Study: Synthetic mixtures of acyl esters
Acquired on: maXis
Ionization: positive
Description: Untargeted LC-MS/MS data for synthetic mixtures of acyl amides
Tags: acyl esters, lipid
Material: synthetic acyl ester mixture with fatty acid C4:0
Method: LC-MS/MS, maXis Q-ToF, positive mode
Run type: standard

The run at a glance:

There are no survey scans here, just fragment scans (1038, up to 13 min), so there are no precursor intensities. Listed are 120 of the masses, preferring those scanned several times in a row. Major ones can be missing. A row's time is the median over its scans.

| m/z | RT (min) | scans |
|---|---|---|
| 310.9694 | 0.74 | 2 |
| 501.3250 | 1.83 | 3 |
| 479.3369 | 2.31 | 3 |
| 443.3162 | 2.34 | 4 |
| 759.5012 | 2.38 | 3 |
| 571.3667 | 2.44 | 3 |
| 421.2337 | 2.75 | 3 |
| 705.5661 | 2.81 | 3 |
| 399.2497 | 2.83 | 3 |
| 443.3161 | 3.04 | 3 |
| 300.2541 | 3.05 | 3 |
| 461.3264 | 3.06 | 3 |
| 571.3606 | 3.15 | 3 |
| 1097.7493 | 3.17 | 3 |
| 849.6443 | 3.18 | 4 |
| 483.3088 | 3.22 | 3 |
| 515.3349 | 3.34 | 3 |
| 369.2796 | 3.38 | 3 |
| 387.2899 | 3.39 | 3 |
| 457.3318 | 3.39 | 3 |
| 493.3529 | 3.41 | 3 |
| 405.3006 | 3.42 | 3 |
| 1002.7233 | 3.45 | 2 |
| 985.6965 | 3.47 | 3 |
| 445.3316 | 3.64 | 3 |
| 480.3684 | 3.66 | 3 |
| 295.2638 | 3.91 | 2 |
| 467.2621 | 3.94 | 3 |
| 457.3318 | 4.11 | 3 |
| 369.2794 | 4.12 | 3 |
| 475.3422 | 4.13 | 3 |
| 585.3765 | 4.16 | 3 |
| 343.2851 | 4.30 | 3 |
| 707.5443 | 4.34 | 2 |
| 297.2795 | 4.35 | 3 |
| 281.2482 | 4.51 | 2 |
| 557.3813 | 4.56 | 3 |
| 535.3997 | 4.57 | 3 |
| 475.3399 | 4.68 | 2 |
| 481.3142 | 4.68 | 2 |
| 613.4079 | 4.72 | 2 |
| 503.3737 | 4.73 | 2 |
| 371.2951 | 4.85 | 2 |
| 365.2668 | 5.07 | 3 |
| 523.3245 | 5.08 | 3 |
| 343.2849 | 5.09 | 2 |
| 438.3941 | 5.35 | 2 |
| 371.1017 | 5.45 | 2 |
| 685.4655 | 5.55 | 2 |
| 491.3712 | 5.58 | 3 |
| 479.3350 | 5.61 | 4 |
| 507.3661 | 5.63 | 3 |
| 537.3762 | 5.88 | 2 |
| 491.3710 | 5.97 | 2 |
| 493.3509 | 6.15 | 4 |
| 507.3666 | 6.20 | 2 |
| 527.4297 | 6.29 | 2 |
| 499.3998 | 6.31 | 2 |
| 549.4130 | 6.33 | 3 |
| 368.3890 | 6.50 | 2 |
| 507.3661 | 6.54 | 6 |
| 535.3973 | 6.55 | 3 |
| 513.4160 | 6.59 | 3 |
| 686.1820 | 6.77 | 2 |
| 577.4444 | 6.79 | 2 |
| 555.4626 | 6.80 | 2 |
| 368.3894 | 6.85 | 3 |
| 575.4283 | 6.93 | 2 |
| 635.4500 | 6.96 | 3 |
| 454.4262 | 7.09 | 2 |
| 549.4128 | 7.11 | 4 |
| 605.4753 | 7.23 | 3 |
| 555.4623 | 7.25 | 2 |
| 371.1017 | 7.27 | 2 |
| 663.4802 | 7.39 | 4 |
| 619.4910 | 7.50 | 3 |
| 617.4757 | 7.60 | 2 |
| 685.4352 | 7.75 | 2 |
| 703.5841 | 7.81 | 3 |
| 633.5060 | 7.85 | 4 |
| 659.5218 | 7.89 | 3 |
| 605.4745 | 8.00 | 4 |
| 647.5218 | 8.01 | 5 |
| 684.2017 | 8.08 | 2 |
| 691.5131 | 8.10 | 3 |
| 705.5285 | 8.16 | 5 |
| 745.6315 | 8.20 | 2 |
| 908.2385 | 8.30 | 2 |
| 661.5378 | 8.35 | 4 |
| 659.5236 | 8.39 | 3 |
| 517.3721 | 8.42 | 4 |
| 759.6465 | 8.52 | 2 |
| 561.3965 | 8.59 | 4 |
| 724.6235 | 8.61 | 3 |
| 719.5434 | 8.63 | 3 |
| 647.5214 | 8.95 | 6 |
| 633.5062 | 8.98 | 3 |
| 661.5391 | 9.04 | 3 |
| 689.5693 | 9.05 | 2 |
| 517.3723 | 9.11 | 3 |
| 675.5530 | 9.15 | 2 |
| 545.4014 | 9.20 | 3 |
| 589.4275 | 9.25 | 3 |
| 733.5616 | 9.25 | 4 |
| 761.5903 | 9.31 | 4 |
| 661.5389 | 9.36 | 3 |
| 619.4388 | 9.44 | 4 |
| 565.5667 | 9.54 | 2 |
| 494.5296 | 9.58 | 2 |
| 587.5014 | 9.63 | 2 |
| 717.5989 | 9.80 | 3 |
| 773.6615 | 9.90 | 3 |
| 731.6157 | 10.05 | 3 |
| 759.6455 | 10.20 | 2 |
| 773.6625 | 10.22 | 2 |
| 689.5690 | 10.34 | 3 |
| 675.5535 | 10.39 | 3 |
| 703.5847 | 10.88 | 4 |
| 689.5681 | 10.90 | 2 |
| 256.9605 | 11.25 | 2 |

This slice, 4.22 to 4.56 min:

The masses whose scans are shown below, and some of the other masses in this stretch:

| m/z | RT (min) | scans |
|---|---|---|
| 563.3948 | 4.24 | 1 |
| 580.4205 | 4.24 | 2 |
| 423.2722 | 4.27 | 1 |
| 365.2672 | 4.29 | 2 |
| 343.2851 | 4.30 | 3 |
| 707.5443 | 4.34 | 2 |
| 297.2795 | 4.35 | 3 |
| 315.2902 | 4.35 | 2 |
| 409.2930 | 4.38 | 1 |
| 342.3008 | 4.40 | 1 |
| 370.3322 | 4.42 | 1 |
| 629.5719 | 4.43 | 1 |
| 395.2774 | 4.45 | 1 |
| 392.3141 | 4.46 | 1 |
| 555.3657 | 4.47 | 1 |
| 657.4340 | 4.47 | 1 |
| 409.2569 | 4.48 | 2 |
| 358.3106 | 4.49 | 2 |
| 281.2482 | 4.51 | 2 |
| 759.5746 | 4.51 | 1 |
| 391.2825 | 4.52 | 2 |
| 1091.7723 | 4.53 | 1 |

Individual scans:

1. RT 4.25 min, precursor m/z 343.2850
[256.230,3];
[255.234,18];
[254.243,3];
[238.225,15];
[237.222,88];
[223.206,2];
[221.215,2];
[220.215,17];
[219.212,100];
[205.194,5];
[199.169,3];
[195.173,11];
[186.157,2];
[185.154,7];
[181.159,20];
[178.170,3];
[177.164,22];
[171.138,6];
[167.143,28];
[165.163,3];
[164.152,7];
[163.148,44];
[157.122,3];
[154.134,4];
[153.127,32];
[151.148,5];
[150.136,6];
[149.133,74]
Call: The ion is C20H39O4+.

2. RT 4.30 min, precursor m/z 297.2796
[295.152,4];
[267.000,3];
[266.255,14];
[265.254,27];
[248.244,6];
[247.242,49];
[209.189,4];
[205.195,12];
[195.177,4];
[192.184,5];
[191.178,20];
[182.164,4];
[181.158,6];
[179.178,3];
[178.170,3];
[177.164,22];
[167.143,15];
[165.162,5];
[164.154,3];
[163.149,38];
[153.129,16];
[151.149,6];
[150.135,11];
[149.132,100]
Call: C19H37O2+; most likely C19H36O2 as [M+H]+. No structure assigned. Class: Fatty Acyls. This scan alone may not settle the call.
Peaks:
- 149.132 C11H17+
- 163.149 C12H19+
- 167.143 C11H19O+
- 181.158 C12H21O+
- 209.189 C14H25O+
- 247.242 C18H31+

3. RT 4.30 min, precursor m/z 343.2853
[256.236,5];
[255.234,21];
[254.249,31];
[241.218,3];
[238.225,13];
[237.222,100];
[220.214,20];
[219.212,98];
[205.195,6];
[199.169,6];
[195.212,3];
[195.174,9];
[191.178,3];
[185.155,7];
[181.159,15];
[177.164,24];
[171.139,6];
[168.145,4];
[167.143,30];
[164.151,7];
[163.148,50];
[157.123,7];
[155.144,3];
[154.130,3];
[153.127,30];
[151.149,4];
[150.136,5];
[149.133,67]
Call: Tentatively 3-butanoyloxyhexadecanoic acid, CCCCCCCCCCCCCC(CC(=O)O)OC(=O)CCC or a related isomer (C20H38O4, [M+H]+). Class: Fatty Acyls.
Peaks:
- 149.133 C11H17+
- 153.127 C10H17O+
- 157.123 C9H17O2+
- 163.148 C12H19+
- 167.143 C11H19O+
- 177.164 C13H21+
- 181.159 C12H21O+
- 195.174 C13H23O+
- 199.169 C12H23O2+
- 237.222 C16H29O+
Ranked candidates for C20H38O4 [M+H]+:
- 3-butanoyloxyhexadecanoic acid, CCCCCCCCCCCCCC(CC(=O)O)OC(=O)CCC 0.39
- 8-butanoyloxyhexadecanoic acid, CCCCCCCCC(CCCCCCC(=O)O)OC(=O)CCC 0.03
- something else 0.58

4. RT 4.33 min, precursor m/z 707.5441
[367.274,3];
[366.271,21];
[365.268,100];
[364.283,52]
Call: Elutes with scan 3, and together they fit one molecule, C20H38O4, as [M+H]+ there and [2M+Na]+ here. That would make the ion C40H76NaO8+.
Peaks:
- 365.268 C22H37O4+

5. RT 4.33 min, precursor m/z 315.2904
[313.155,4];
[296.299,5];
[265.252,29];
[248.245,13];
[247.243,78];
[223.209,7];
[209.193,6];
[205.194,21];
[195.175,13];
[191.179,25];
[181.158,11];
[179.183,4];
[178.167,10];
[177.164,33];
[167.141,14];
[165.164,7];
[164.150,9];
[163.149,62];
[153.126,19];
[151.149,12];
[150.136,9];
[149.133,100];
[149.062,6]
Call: The ion is C19H39O3+. Another ion of the same compound would help confirm this.
Peaks:
- 149.133 C11H17+
- 151.149 C11H19+
- 165.164 C12H21+
- 247.243 C18H31+
- 265.252 C18H33O+

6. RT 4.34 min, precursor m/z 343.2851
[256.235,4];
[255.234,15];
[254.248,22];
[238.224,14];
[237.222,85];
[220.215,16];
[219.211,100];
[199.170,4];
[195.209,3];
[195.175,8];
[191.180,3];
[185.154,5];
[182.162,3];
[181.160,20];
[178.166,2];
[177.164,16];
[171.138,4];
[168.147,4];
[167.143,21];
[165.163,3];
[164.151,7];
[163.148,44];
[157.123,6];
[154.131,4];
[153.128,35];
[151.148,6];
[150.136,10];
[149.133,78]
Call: The ion is C20H39O4+. Class: Fatty Acyls.
Peaks:
- 149.133 C11H17+
- 151.148 C11H19+
- 153.128 C10H17O+
- 157.123 C9H17O2+
- 163.148 C12H19+
- 167.143 C11H19O+
- 177.164 C13H21+
- 195.175 C13H23O+
- 237.222 C16H29O+

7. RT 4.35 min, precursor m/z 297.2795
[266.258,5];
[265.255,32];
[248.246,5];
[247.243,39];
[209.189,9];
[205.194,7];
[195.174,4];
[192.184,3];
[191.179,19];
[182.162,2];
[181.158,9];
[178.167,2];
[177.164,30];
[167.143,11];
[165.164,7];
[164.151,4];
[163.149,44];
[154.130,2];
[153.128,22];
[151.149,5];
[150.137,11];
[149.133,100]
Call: The ion is C19H37O2+. This scan alone may not settle the call.

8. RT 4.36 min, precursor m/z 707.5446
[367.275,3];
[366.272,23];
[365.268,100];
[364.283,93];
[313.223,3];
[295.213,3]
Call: Elutes with scan 3, and the two masses fit one molecule, C20H38O4, as [M+H]+ there and [2M+Na]+ here. So this ion is probably C40H76NaO8+.

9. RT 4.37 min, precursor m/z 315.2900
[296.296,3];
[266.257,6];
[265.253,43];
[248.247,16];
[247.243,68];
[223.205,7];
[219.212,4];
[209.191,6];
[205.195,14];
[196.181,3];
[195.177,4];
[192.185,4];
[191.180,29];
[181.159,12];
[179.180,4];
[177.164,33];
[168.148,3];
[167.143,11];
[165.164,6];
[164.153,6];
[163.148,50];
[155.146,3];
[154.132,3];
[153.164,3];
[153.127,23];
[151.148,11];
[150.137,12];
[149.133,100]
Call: The ion is C19H39O3+. Another ion of the same compound would help confirm this.

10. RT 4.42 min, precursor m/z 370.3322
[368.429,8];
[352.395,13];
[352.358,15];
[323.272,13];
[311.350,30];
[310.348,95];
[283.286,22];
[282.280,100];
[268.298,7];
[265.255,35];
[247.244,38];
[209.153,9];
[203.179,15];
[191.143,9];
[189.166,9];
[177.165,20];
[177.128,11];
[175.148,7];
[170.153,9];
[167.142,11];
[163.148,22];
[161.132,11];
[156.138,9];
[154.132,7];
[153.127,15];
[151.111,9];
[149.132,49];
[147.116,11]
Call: The ion is C22H44NO3+.
Peaks:
- 147.116 C11H15+
- 149.132 C11H17+
- 151.111 C10H15O+
- 153.127 C10H17O+
- 156.138 C9H18NO+
- 161.132 C12H17+
- 163.148 C12H19+
- 167.142 C11H19O+
- 175.148 C13H19+
- 191.143 C13H19O+
- 203.179 C15H23+
- 282.280 C18H36NO+

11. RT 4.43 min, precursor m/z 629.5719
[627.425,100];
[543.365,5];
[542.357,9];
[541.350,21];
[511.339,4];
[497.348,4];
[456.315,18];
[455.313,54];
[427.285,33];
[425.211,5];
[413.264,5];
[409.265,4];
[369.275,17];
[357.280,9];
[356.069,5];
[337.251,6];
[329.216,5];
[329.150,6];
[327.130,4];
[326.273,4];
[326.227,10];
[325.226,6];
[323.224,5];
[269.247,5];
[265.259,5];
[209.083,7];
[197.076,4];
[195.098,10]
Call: The ion is C38H77O6+. This scan alone may not settle the call. Much of the strong signal is not assigned to this ion.

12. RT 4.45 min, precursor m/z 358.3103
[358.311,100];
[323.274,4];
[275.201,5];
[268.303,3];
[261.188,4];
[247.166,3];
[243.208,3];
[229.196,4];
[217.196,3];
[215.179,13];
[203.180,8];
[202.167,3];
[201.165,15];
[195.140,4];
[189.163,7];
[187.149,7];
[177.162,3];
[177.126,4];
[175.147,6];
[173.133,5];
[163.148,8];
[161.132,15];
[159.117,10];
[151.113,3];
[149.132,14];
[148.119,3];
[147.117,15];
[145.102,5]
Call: Tentative composition C24H40NO+.

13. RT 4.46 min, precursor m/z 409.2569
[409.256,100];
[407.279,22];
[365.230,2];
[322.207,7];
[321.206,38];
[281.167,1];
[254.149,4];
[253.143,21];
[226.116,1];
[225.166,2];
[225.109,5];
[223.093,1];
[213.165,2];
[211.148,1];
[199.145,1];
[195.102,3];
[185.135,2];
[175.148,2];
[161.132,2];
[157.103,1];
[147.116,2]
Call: Tentative composition C21H38NaO6+. This scan alone may not settle the call.
Peaks:
- 147.116 C11H15+
- 161.132 C12H17+
- 175.148 C13H19+
- 195.102 C11H15O3+
- 225.109 C10H18NaO4+
- 253.143 C14H21O4+
- 321.206 C19H29O4+
- 365.230 C19H34NaO5+
- 409.256 C21H38NaO6+ precursor

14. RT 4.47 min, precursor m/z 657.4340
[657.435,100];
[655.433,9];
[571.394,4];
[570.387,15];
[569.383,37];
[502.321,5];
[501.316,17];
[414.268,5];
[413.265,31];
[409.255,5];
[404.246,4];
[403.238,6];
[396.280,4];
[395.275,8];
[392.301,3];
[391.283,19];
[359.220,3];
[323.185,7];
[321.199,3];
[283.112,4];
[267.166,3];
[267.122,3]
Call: Tentative composition C37H62NaO8+. Another ion of the same compound would help confirm this.
Peaks:
- 267.122 C14H19O5+
- 283.112 C21H15O+
- 323.185 C18H27O5+
- 359.220 C22H31O4+
- 391.283 C24H39O4+
- 395.275 C21H40NaO5+
- 409.255 C21H38NaO6+
- 413.265 C24H38NaO4+
- 501.316 C28H46NaO6+
- 571.394 C33H56NaO6+

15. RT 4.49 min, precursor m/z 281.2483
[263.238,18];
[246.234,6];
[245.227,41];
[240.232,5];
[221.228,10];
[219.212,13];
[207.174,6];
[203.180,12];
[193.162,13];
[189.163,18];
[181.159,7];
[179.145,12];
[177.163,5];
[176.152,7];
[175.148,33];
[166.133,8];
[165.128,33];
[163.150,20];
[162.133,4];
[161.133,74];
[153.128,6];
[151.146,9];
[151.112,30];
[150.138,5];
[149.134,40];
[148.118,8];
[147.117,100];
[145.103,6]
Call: Tentative composition C18H33O2+. This scan alone may not settle the call.

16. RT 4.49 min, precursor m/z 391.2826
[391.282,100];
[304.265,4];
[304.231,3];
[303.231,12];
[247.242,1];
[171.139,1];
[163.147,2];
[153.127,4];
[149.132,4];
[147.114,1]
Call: C22H40NaO4+; most likely C22H40O4 as [M+Na]+. No structure assigned. Class: Fatty Acyls.
Peaks:
- 149.132 C11H17+
- 153.127 C10H17O+
- 163.147 C12H19+
- 247.242 C18H31+
- 303.231 C20H31O2+
- 391.282 C22H40NaO4+ precursor
Ranked candidates for C22H40O4 [M+Na]+:
- Octadecyl fumarate, CCCCCCCCCCCCCCCCCCOC(=O)C=CC(=O)O 0.44
- 3-[(Z)-tetradec-7-enoyl]oxyoctanoic acid, CCCCCCC=CCCCCCC(=O)OC(CCCCC)CC(=O)O 0.10
- 3-octanoyloxytetradec-7-enoic acid, CCCCCCC=CCCCC(CC(=O)O)OC(=O)CCCCCCC 0.05
- something else 0.41

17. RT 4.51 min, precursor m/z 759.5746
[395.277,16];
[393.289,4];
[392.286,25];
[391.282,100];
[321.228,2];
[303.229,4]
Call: Elutes with scan 16, and together they fit one molecule, C22H40O4, as [M+Na]+ there and [2M+Na]+ here. So this ion is probably C44H80NaO8+.
Peaks:
- 303.229 C18H32NaO2+

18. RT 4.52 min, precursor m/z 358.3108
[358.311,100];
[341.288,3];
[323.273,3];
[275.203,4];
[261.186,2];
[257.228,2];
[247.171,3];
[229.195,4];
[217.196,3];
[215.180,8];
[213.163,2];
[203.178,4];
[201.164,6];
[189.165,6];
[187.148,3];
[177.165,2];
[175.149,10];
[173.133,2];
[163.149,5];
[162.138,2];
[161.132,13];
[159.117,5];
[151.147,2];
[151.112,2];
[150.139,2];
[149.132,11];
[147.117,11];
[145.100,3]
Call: Tentative composition C24H40NO+.
Peaks:
- 145.100 C11H13+
- 147.117 C11H15+
- 149.132 C11H17+
- 151.112 C10H15O+
- 159.117 C12H15+
- 161.132 C12H17+
- 163.149 C12H19+
- 173.133 C13H17+
- 175.149 C13H19+
- 187.148 C14H19+
- 201.164 C15H21+
- 213.163 C16H21+
- 229.195 C17H25+
- 323.273 C24H35+
- 358.311 C24H40NO+ precursor
Ranked candidates for C24H39NO [M+H]+:
- CC12CCC3C(CCC4CC(C=CCCCN)CCC43C)C1CCC2=O 0.10
- CC(CCC#N)C1CCC2C3CCC4CC(O)CCC4(C)C3CCC12C 0.06
- C=CCC(C)(N)C1CCC2C3CC=C4CC(O)CCC4(C)C3CCC21C 0.05
- something else 0.79

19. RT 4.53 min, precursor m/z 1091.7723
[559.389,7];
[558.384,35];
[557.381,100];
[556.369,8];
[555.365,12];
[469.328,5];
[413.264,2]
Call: Tentative composition C64H108NaO12+. Another ion of the same compound would help confirm this. Much of the strong signal is not assigned to this ion.

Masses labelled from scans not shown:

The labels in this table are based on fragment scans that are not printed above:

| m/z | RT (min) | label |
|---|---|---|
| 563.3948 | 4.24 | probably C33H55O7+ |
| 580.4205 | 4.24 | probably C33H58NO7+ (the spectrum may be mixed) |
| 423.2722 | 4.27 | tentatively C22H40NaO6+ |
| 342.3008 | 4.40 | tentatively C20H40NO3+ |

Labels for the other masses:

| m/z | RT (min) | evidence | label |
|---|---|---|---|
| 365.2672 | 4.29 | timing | probably [M+Na]+ of the molecule that gives 343.2851 (tentatively 3-butanoyloxyhexadecanoic acid or an isomer) |
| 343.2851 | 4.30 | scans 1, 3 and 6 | tentatively 3-butanoyloxyhexadecanoic acid or an isomer, C20H38O4 [M+H]+ |
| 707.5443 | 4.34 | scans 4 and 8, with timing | probably [2M+Na]+ of the molecule that gives 343.2851 (tentatively 3-butanoyloxyhexadecanoic acid or an isomer) |
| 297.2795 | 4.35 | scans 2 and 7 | probably C19H36O2 [M+H]+ |
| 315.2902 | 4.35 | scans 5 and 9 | probably C19H39O3+ |
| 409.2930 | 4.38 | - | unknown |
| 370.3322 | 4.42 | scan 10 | C22H44NO3+ |
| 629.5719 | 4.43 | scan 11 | probably C38H77O6+ (the spectrum may be mixed) |
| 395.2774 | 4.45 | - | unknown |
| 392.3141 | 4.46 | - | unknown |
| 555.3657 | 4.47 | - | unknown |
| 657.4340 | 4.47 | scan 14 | tentatively C37H62NaO8+ |
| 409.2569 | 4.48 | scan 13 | tentatively C21H38NaO6+ |
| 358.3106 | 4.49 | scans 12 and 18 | tentatively C24H40NO+ |
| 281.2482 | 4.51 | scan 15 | tentatively C18H33O2+ |
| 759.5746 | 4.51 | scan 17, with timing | probably [2M+Na]+ of the molecule that gives 391.2825 (C22H40O4) |
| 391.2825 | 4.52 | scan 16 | probably C22H40O4 [M+Na]+ |
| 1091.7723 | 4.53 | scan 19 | tentatively C64H108NaO12+ (the spectrum may be mixed) |

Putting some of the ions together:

- At 4.30 min, 3 masses probably come from one molecule, tentatively 3-butanoyloxyhexadecanoic acid or an isomer (C20H38O4): 343.2851 [M+H]+, 365.2672 [M+Na]+ and 707.5443 [2M+Na]+.
- At 4.52 min, 2 masses probably come from one molecule, C22H40O4: 391.2825 [M+Na]+ and 759.5746 [2M+Na]+.